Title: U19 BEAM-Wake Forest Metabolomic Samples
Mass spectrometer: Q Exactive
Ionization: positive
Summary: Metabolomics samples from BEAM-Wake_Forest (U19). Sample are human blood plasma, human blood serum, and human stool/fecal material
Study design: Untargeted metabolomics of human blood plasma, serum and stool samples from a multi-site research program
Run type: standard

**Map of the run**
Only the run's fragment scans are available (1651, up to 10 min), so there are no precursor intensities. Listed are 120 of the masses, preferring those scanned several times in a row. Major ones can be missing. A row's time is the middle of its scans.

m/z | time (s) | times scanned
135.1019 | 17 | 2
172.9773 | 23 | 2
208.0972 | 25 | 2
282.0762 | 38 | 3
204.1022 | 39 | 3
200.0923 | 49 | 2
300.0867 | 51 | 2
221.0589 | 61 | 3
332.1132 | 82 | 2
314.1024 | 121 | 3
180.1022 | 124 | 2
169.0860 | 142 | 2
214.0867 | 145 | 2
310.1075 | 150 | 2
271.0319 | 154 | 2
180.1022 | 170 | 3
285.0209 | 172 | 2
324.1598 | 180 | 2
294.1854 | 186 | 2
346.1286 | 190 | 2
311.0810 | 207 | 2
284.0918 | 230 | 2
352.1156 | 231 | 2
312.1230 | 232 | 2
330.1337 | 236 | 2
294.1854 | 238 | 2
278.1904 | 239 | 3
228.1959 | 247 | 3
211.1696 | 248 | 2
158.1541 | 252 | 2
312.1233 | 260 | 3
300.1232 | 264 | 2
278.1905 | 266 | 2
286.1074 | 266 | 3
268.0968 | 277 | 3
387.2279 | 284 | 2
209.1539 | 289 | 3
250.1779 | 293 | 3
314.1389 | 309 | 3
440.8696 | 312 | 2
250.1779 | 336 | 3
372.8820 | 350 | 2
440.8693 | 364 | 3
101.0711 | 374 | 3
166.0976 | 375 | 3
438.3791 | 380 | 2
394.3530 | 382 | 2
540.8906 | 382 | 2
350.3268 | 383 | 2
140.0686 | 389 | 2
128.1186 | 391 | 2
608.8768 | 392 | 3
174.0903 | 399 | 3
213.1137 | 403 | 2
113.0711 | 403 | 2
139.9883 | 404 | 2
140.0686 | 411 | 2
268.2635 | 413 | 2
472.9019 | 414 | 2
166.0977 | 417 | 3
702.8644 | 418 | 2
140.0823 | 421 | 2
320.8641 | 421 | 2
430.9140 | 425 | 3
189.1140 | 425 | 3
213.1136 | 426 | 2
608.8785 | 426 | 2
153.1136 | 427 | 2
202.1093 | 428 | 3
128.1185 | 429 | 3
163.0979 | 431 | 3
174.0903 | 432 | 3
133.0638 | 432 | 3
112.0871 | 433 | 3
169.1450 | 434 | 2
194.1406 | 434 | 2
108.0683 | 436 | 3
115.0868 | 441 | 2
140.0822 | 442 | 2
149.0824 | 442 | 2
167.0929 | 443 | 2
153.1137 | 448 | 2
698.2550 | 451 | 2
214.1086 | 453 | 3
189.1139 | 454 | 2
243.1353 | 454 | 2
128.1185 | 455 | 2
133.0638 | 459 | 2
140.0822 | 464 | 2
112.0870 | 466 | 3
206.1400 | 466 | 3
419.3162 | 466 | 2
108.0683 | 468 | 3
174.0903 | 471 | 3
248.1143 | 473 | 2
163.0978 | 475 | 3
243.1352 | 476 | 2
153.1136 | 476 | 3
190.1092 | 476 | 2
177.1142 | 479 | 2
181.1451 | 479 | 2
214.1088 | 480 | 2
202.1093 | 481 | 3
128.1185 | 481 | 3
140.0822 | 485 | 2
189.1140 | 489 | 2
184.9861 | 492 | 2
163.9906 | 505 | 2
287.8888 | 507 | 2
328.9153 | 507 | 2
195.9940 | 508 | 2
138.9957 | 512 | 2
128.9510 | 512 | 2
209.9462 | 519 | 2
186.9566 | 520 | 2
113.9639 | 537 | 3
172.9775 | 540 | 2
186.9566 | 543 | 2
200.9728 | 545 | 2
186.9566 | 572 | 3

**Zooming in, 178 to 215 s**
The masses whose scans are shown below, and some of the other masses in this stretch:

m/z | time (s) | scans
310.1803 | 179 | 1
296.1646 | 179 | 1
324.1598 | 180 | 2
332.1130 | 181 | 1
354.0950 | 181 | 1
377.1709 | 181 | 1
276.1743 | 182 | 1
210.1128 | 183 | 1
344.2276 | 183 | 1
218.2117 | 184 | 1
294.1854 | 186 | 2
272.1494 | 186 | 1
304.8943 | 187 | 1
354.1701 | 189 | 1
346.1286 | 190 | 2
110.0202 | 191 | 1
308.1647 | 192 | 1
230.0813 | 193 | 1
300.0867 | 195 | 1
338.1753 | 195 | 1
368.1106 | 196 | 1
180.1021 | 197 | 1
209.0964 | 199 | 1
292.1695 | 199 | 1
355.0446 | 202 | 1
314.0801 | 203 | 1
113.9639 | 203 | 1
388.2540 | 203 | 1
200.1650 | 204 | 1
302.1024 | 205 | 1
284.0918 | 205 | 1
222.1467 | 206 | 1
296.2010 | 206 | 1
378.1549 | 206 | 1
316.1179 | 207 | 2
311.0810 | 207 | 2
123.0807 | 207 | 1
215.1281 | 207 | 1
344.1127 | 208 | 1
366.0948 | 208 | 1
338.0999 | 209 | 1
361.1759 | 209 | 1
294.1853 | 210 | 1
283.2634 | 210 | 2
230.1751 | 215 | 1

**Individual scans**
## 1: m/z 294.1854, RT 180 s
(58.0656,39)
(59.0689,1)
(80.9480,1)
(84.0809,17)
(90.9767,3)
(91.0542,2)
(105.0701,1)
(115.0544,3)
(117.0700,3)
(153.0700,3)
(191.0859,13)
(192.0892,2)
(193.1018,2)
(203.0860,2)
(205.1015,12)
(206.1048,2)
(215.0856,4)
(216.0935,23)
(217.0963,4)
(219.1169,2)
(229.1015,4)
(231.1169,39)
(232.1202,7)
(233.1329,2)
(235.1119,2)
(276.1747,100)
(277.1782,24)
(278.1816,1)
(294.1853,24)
C20H24NO+; most likely C20H23NO as [M+H]+. No structure assigned. Estimated probability 1.00. Class: Dibenzocycloheptenes.
Chance of each structure for C20H23NO [M+H]+:
- E-10-Hydroxyamitriptyline, CN(C)CCC=C1c2ccccc2CC(O)c2ccccc21: 0.62
- CN(C)CCCC1(O)c2ccccc2C=Cc2ccccc21: 0.05
- none of these: 0.33
Peaks:
- m/z 294.1853 C20H24NO+ (precursor)
- m/z 276.1747 C20H22N+ (loss of H2O)
- m/z 231.1169 C18H15+
- m/z 216.0935 C17H12+•
- m/z 205.1015 C16H13+ (loss of C4H11NO)
- m/z 191.0859 C15H11+
- m/z 84.0809 C5H10N+
- m/z 58.0656 C3H8N+

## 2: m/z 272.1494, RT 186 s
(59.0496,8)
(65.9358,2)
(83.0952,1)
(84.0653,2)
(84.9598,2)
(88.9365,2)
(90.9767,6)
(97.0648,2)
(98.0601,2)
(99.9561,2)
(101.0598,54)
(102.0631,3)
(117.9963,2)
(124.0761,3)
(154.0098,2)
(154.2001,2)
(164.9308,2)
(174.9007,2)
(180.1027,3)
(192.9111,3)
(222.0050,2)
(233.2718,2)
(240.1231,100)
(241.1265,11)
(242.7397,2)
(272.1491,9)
C13H22NO5+; most likely C13H21NO5 as [M+H]+. No structure assigned. Estimated probability 0.93.
Chance of each structure for C13H21NO5 [M+H]+:
- C=CC(=O)N(CCCC(=O)OC)CCCC(=O)OC: 0.10
- none of these: 0.90
Peaks:
- m/z 272.1491 C13H22NO5+ (precursor)
- m/z 240.1231 C12H18NO4+ (loss of CH4O)
- m/z 101.0598 C5H9O2+
- m/z 59.0496 C3H7O+

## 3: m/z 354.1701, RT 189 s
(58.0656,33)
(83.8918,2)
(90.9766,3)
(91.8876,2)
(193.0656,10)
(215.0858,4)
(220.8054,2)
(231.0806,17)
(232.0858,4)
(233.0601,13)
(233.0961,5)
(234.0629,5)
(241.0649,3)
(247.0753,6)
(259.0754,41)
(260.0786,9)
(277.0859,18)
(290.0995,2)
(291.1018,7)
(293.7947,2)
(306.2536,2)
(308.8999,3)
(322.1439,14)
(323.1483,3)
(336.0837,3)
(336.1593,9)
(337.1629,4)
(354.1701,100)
The ion is C21H24NO4+. Estimated probability 0.95.
Peaks:
- m/z 354.1701 C21H24NO4+ (precursor)
- m/z 336.1593 C21H22NO3+ (loss of H2O)
- m/z 322.1439 C20H20NO3+ (loss of CH4O)
- m/z 291.1018 C19H15O3+
- m/z 277.0859 C18H13O3+
- m/z 259.0754 C18H11O2+
- m/z 233.0961 C17H13O+
- m/z 193.0656 C14H9O+
- m/z 58.0656 C3H8N+

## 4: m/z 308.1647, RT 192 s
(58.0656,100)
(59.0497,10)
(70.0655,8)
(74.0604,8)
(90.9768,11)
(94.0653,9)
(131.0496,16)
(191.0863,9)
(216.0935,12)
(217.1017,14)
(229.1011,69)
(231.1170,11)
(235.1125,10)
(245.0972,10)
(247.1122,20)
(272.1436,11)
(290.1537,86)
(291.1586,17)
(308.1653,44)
C20H22NO2+; most likely C20H21NO2 as [M+H]+. No structure assigned. Estimated probability 0.96. Class: Dibenzocycloheptenes.
Peaks:
- m/z 308.1653 C20H22NO2+ (precursor)
- m/z 290.1537 C20H20NO+ (loss of H2O)
- m/z 272.1436 C20H18N+ (loss of 2 H2O)
- m/z 247.1122 C18H15O+ (loss of C2H7NO)
- m/z 245.0972 C18H13O+
- m/z 235.1125 C17H15O+ (loss of C3H7NO)
- m/z 231.1170 C18H15+ (loss of C2H7NO2)
- m/z 229.1011 C18H13+
- m/z 217.1017 C17H13+ (loss of C3H9NO2)
- m/z 216.0935 C17H12+•
- m/z 191.0863 C15H11+
- m/z 131.0496 C9H7O+
- m/z 94.0653 C6H8N+
- m/z 74.0604 C3H8NO+
- m/z 70.0655 C4H8N+
- m/z 59.0497 C3H7O+
- m/z 58.0656 C3H8N+

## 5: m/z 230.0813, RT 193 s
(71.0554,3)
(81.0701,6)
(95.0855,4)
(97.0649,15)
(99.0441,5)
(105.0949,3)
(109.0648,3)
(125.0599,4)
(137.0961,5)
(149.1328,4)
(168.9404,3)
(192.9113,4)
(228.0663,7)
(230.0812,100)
Best ion formula, uncertain: C13H12NO3+.

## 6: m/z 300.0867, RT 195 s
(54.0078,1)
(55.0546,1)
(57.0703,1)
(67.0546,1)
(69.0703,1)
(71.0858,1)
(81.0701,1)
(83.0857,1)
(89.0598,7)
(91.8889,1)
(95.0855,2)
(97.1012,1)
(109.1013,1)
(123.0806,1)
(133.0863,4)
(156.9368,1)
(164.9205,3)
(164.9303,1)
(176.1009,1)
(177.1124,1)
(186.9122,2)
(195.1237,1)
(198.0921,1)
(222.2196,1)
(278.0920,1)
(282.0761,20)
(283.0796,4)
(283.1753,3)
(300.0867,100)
Best ion formula, uncertain: C16H14NO5+.

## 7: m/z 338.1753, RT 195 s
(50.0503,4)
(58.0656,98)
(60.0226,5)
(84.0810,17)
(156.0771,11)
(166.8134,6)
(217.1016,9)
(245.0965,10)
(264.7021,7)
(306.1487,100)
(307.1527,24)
C21H24NO3+; most likely C21H23NO3 as [M+H]+. No structure assigned. Estimated probability 0.93.
Peaks:
- m/z 306.1487 C20H20NO2+ (loss of CH4O)
- m/z 245.0965 C18H13O+
- m/z 217.1016 C17H13+
- m/z 84.0810 C5H10N+
- m/z 58.0656 C3H8N+

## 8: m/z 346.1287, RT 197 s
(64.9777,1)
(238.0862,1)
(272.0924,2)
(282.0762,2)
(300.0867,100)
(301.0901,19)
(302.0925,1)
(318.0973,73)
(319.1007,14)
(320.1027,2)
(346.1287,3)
The ion is C18H20NO6+. Estimated probability 0.97.
Peaks:
- m/z 346.1287 C18H20NO6+ (precursor)
- m/z 318.0973 C16H16NO6+ (loss of C2H4)
- m/z 300.0867 C16H14NO5+ (loss of C2H6O)

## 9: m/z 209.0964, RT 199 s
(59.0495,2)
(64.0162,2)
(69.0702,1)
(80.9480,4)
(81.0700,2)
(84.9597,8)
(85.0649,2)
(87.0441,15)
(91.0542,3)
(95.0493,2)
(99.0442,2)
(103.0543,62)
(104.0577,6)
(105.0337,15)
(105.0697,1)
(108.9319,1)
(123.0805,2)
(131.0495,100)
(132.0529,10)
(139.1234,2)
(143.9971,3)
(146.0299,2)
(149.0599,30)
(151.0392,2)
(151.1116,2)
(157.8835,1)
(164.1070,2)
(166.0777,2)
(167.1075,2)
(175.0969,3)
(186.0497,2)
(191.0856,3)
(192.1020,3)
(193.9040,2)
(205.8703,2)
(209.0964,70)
C15H13O+; most likely C15H12O as [M+H]+. No structure assigned. Estimated probability 0.94.
Chance of each structure for C15H12O [M+H]+:
- Chalcone, O=C(C=Cc1ccccc1)c1ccccc1: 0.12
- O=C1CC(c2ccccc2)c2ccccc21: 0.12
- 3,3-diphenylprop-1-en-1-one, O=C=CC(c1ccccc1)c1ccccc1: 0.05
- none of these: 0.71
Peaks:
- m/z 209.0964 C15H13O+ (precursor)
- m/z 131.0495 C9H7O+ (loss of C6H6)
- m/z 105.0337 C7H5O+
- m/z 103.0543 C8H7+

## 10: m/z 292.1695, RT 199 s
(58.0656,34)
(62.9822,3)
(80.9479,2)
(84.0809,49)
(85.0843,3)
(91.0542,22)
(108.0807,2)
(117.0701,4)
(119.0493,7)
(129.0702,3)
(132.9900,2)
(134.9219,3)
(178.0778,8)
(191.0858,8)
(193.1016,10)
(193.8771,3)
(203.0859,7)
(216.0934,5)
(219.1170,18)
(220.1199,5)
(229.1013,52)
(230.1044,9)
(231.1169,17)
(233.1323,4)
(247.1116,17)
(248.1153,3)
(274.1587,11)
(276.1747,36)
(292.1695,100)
C20H22NO+; most likely C20H21NO as [M+H]+. No structure assigned. Estimated probability 0.84. Class: Dibenzocycloheptenes.
Chance of each structure for C20H21NO [M+H]+:
- CN(C)CCC=C1c2ccccc2C2OC2c2ccccc21: 0.35
- none of these: 0.65
Peaks:
- m/z 292.1695 C20H22NO+ (precursor)
- m/z 274.1587 C20H20N+ (loss of H2O)
- m/z 247.1116 C18H15O+ (loss of C2H7N)
- m/z 233.1323 C18H17+ (loss of C2H5NO)
- m/z 231.1169 C18H15+ (loss of C2H7NO)
- m/z 229.1013 C18H13+
- m/z 219.1170 C17H15+ (loss of C3H7NO)
- m/z 216.0934 C17H12+•
- m/z 203.0859 C16H11+ (loss of C4H11NO)
- m/z 193.1016 C15H13+ (loss of C5H9NO)
- m/z 191.0858 C15H11+
- m/z 178.0778 C14H10+•
- m/z 129.0702 C10H9+
- m/z 119.0493 C8H7O+
- m/z 117.0701 C9H9+
- m/z 108.0807 C7H10N+
- m/z 91.0542 C7H7+
- m/z 84.0809 C5H10N+
- m/z 58.0656 C3H8N+

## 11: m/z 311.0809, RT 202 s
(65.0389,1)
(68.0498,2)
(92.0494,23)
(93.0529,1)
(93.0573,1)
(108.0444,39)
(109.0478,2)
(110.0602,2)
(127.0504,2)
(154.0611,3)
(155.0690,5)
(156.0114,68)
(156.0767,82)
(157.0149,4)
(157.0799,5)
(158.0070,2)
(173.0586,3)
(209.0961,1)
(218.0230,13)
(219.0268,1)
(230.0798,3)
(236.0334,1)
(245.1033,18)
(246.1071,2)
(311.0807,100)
Neutral formula C12H14N4O4S ([M+H]+); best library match Sulfadimethoxine, SMILES COc1cc(NS(=O)(=O)c2ccc(N)cc2)nc(OC)n1. Could also be Sulfadoxine (COc1ncnc(NS(=O)(=O)c2ccc(N)cc2)c1OC). (Benzenoids > Benzene and substituted derivatives).
Peaks:
- m/z 311.0807 C12H15N4O4S+ (precursor)
- m/z 245.1033 C12H13N4O2+ (loss of H2O2S)
- m/z 218.0230 C6H8N3O4S+ (loss of C6H7N)
- m/z 156.0767 C6H10N3O2+
- m/z 156.0114 C6H6NO2S+
- m/z 154.0611 C6H8N3O2+
- m/z 127.0504 C5H7N2O2+
- m/z 110.0602 C6H8NO+
- m/z 108.0444 C6H6NO+
- m/z 92.0494 C6H6N+
- m/z 65.0389 C5H5+

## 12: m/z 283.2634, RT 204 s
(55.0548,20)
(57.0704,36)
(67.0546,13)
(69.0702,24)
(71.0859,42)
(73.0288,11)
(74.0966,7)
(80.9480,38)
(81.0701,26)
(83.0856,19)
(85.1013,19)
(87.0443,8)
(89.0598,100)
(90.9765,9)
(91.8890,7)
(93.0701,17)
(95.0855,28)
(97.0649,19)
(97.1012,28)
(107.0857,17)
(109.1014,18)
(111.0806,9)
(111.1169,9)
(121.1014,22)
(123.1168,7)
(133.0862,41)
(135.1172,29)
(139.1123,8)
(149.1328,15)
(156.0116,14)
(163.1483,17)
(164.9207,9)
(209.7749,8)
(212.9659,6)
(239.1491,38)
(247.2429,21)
The ion is C18H35O2+. Estimated probability 1.00.
Peaks:
- m/z 247.2429 C18H31+ (loss of 2 H2O)
- m/z 149.1328 C11H17+
- m/z 139.1123 C9H15O+
- m/z 135.1172 C10H15+
- m/z 123.1168 C9H15+
- m/z 121.1014 C9H13+
- m/z 111.1169 C8H15+
- m/z 111.0806 C7H11O+
- m/z 109.1014 C8H13+
- m/z 107.0857 C8H11+
- m/z 97.1012 C7H13+
- m/z 97.0649 C6H9O+
- m/z 95.0855 C7H11+
- m/z 93.0701 C7H9+
- m/z 87.0443 C4H7O2+
- m/z 85.1013 C6H13+
- m/z 83.0856 C6H11+
- m/z 81.0701 C6H9+
- m/z 73.0288 C3H5O2+
- m/z 71.0859 C5H11+
- m/z 69.0702 C5H9+
- m/z 67.0546 C5H7+
- m/z 57.0704 C4H9+
- m/z 55.0548 C4H7+

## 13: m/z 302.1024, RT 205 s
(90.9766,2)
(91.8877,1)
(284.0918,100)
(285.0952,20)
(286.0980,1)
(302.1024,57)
C16H16NO5+; most likely C16H15NO5 as [M+H]+. No structure assigned. Estimated probability 0.96.
Peaks:
- m/z 302.1024 C16H16NO5+ (precursor)
- m/z 284.0918 C16H14NO4+ (loss of H2O)

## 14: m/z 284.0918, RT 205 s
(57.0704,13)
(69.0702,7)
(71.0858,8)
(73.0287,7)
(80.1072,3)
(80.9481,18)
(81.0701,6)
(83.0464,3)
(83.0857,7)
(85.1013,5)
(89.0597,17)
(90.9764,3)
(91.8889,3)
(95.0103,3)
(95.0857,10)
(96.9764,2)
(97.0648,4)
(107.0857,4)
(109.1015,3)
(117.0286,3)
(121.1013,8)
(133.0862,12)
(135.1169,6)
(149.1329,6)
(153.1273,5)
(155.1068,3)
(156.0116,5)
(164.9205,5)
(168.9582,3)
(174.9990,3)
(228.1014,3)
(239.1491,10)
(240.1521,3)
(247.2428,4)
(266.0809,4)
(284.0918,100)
The ion is C16H14NO4+. This ion alone may not settle the call.

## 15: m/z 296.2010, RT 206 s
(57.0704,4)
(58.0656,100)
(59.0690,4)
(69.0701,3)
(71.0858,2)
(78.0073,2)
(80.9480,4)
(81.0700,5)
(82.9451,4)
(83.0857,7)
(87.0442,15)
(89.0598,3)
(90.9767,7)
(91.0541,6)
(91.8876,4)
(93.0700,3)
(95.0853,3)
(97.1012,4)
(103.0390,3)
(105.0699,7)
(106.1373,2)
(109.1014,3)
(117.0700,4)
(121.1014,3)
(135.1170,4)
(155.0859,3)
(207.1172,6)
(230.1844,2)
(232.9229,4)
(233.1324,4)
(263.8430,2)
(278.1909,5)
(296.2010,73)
The ion is C20H26NO+. This scan alone may not settle the call. Estimated probability 0.98.
Peaks:
- m/z 296.2010 C20H26NO+ (precursor)
- m/z 278.1909 C20H24N+ (loss of H2O)
- m/z 207.1172 C16H15+ (loss of C4H11NO)
- m/z 117.0700 C9H9+
- m/z 105.0699 C8H9+
- m/z 91.0541 C7H7+
- m/z 83.0857 C6H11+
- m/z 81.0700 C6H9+
- m/z 58.0656 C3H8N+

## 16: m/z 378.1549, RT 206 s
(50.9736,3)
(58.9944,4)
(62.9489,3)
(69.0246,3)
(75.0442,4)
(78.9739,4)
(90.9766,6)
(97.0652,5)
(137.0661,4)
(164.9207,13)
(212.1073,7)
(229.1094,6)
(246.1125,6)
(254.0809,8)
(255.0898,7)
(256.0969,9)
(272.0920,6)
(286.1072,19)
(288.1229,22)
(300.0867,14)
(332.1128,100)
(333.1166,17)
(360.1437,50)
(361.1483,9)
C19H24NO7+; most likely C19H23NO7 as [M+H]+. No structure assigned. Estimated probability 0.87.
Peaks:
- m/z 360.1437 C19H22NO6+ (loss of H2O)
- m/z 332.1128 C17H18NO6+ (loss of C2H6O)
- m/z 300.0867 C16H14NO5+
- m/z 288.1229 C16H18NO4+ (loss of C3H6O3)
- m/z 286.1072 C16H16NO4+ (loss of C3H8O3)
- m/z 272.0920 C15H14NO4+
- m/z 256.0969 C15H14NO3+
- m/z 246.1125 C14H16NO3+
- m/z 212.1073 C14H14NO+
- m/z 97.0652 C6H9O+

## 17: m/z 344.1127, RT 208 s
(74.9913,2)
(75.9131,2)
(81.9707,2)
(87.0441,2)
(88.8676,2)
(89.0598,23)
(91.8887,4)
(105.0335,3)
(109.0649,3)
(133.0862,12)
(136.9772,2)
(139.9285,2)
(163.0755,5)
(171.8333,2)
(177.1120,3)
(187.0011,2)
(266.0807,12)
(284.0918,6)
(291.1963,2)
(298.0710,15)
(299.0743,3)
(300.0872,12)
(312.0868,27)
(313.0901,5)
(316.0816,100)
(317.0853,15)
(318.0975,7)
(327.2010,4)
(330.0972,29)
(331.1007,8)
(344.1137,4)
C18H18NO6+; most likely C18H17NO6 as [M+H]+. No structure assigned. Estimated probability 0.86.
Peaks:
- m/z 344.1137 C18H18NO6+ (precursor)
- m/z 330.0972 C17H16NO6+ (loss of CH2)
- m/z 318.0975 C16H16NO6+ (loss of C2H2)
- m/z 316.0816 C16H14NO6+ (loss of C2H4)
- m/z 312.0868 C17H14NO5+ (loss of CH4O)
- m/z 300.0872 C16H14NO5+ (loss of C2H4O)
- m/z 298.0710 C16H12NO5+ (loss of C2H6O)
- m/z 284.0918 C16H14NO4+ (loss of C2H4O2)
- m/z 266.0807 C16H12NO3+ (loss of C2H6O3)
- m/z 163.0755 C10H11O2+
- m/z 89.0598 C4H9O2+

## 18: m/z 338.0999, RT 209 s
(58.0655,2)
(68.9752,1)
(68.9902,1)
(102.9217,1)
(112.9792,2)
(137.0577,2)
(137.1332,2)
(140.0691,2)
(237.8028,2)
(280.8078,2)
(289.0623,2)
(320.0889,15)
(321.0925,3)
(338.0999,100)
C17H17NNaO5+; most likely C17H17NO5 as [M+Na]+. No structure assigned. This ion alone may not settle the call. Estimated probability 0.91.
Peaks:
- m/z 338.0999 C17H17NNaO5+ (precursor)
- m/z 320.0889 C17H15NNaO4+ (loss of H2O)
- m/z 140.0691 C5H11NNaO2+
- m/z 137.0577 C6H10NaO2+
- m/z 58.0655 C3H8N+

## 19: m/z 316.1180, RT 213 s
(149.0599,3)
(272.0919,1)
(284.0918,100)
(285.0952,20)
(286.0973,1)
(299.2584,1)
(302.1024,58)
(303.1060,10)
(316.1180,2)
Comes out with scan 18, and the two masses fit one molecule, C17H17NO5, as [M+Na]+ there and [M+H]+ here. The ion is then C17H18NO5+.
Peaks:
- m/z 316.1180 C17H18NO5+ (precursor)
- m/z 302.1024 C16H16NO5+ (loss of CH2)
- m/z 284.0918 C16H14NO4+ (loss of CH4O)

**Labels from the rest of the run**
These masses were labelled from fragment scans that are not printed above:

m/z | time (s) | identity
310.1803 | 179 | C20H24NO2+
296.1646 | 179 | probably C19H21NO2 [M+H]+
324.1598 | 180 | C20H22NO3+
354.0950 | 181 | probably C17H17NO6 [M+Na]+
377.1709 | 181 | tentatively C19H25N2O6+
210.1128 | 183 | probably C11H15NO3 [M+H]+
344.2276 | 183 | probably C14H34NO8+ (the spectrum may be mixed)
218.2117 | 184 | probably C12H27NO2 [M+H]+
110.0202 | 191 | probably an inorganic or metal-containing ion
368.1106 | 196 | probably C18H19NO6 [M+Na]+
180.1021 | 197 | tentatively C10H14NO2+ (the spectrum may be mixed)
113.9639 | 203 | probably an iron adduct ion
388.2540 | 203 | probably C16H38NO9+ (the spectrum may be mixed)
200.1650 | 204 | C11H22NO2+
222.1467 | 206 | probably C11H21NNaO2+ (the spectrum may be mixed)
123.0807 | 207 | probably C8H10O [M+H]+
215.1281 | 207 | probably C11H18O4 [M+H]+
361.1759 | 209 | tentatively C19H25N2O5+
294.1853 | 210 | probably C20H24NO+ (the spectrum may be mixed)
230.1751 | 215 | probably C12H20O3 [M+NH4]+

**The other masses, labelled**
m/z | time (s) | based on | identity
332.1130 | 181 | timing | probably [M+H]+ of the molecule that gives 354.0950 (C17H17NO6)
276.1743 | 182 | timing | probably [M+H-H2O]+ of the molecule that gives 294.1854 (C20H23NO)
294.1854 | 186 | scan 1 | probably C20H23NO [M+H]+
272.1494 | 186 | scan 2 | probably C13H21NO5 [M+H]+
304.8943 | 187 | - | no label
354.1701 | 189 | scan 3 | C21H24NO4+
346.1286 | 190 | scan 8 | C18H20NO6+
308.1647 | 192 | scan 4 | probably C20H21NO2 [M+H]+
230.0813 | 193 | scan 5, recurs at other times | tentatively C13H12NO3+ (perhaps background, or a peak's tail)
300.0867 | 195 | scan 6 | tentatively C16H14NO5+
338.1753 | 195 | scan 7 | probably C21H23NO3 [M+H]+
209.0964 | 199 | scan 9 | probably C15H12O [M+H]+
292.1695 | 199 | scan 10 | probably C20H21NO [M+H]+
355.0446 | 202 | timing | probably [M+2Na-H]+ of the molecule that gives 311.0810 (putatively Sulfadimethoxine or an isomer), often an added standard
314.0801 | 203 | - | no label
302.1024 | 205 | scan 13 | probably C16H15NO5 [M+H]+
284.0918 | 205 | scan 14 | probably C16H14NO4+
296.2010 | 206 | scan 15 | probably C20H26NO+
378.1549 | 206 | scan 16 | probably C19H23NO7 [M+H]+
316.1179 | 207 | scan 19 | probably C17H17NO5 [M+H]+
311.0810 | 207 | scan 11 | putatively Sulfadimethoxine or an isomer, C12H14N4O4S [M+H]+, often an added standard
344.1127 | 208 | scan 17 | probably C18H17NO6 [M+H]+
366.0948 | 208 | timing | probably [M+Na]+ of the molecule that gives 344.1127 (C18H17NO6)
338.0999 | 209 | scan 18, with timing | probably [M+Na]+ of the molecule that gives 316.1179 (C17H17NO5)
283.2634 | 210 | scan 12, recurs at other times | C18H35O2+ (perhaps background, or a peak's tail)

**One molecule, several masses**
- At 181 s, 2 masses probably come from one molecule, C17H17NO6: 354.0950 [M+Na]+ and 332.1130 [M+H]+.
- At 186 s, 2 masses probably come from one molecule, C20H23NO: 294.1854 [M+H]+ and 276.1743 [M+H-H2O]+.
- At 207 s, 2 masses probably come from one molecule, C17H17NO5: 316.1179 [M+H]+ and 338.0999 [M+Na]+.
- At 207 s, 2 masses probably come from one molecule, putatively Sulfadimethoxine or an isomer (C12H14N4O4S), often an added standard: 311.0810 [M+H]+ and 355.0446 [M+2Na-H]+.
- At 208 s, 2 masses probably come from one molecule, C18H17NO6: 344.1127 [M+H]+ and 366.0948 [M+Na]+.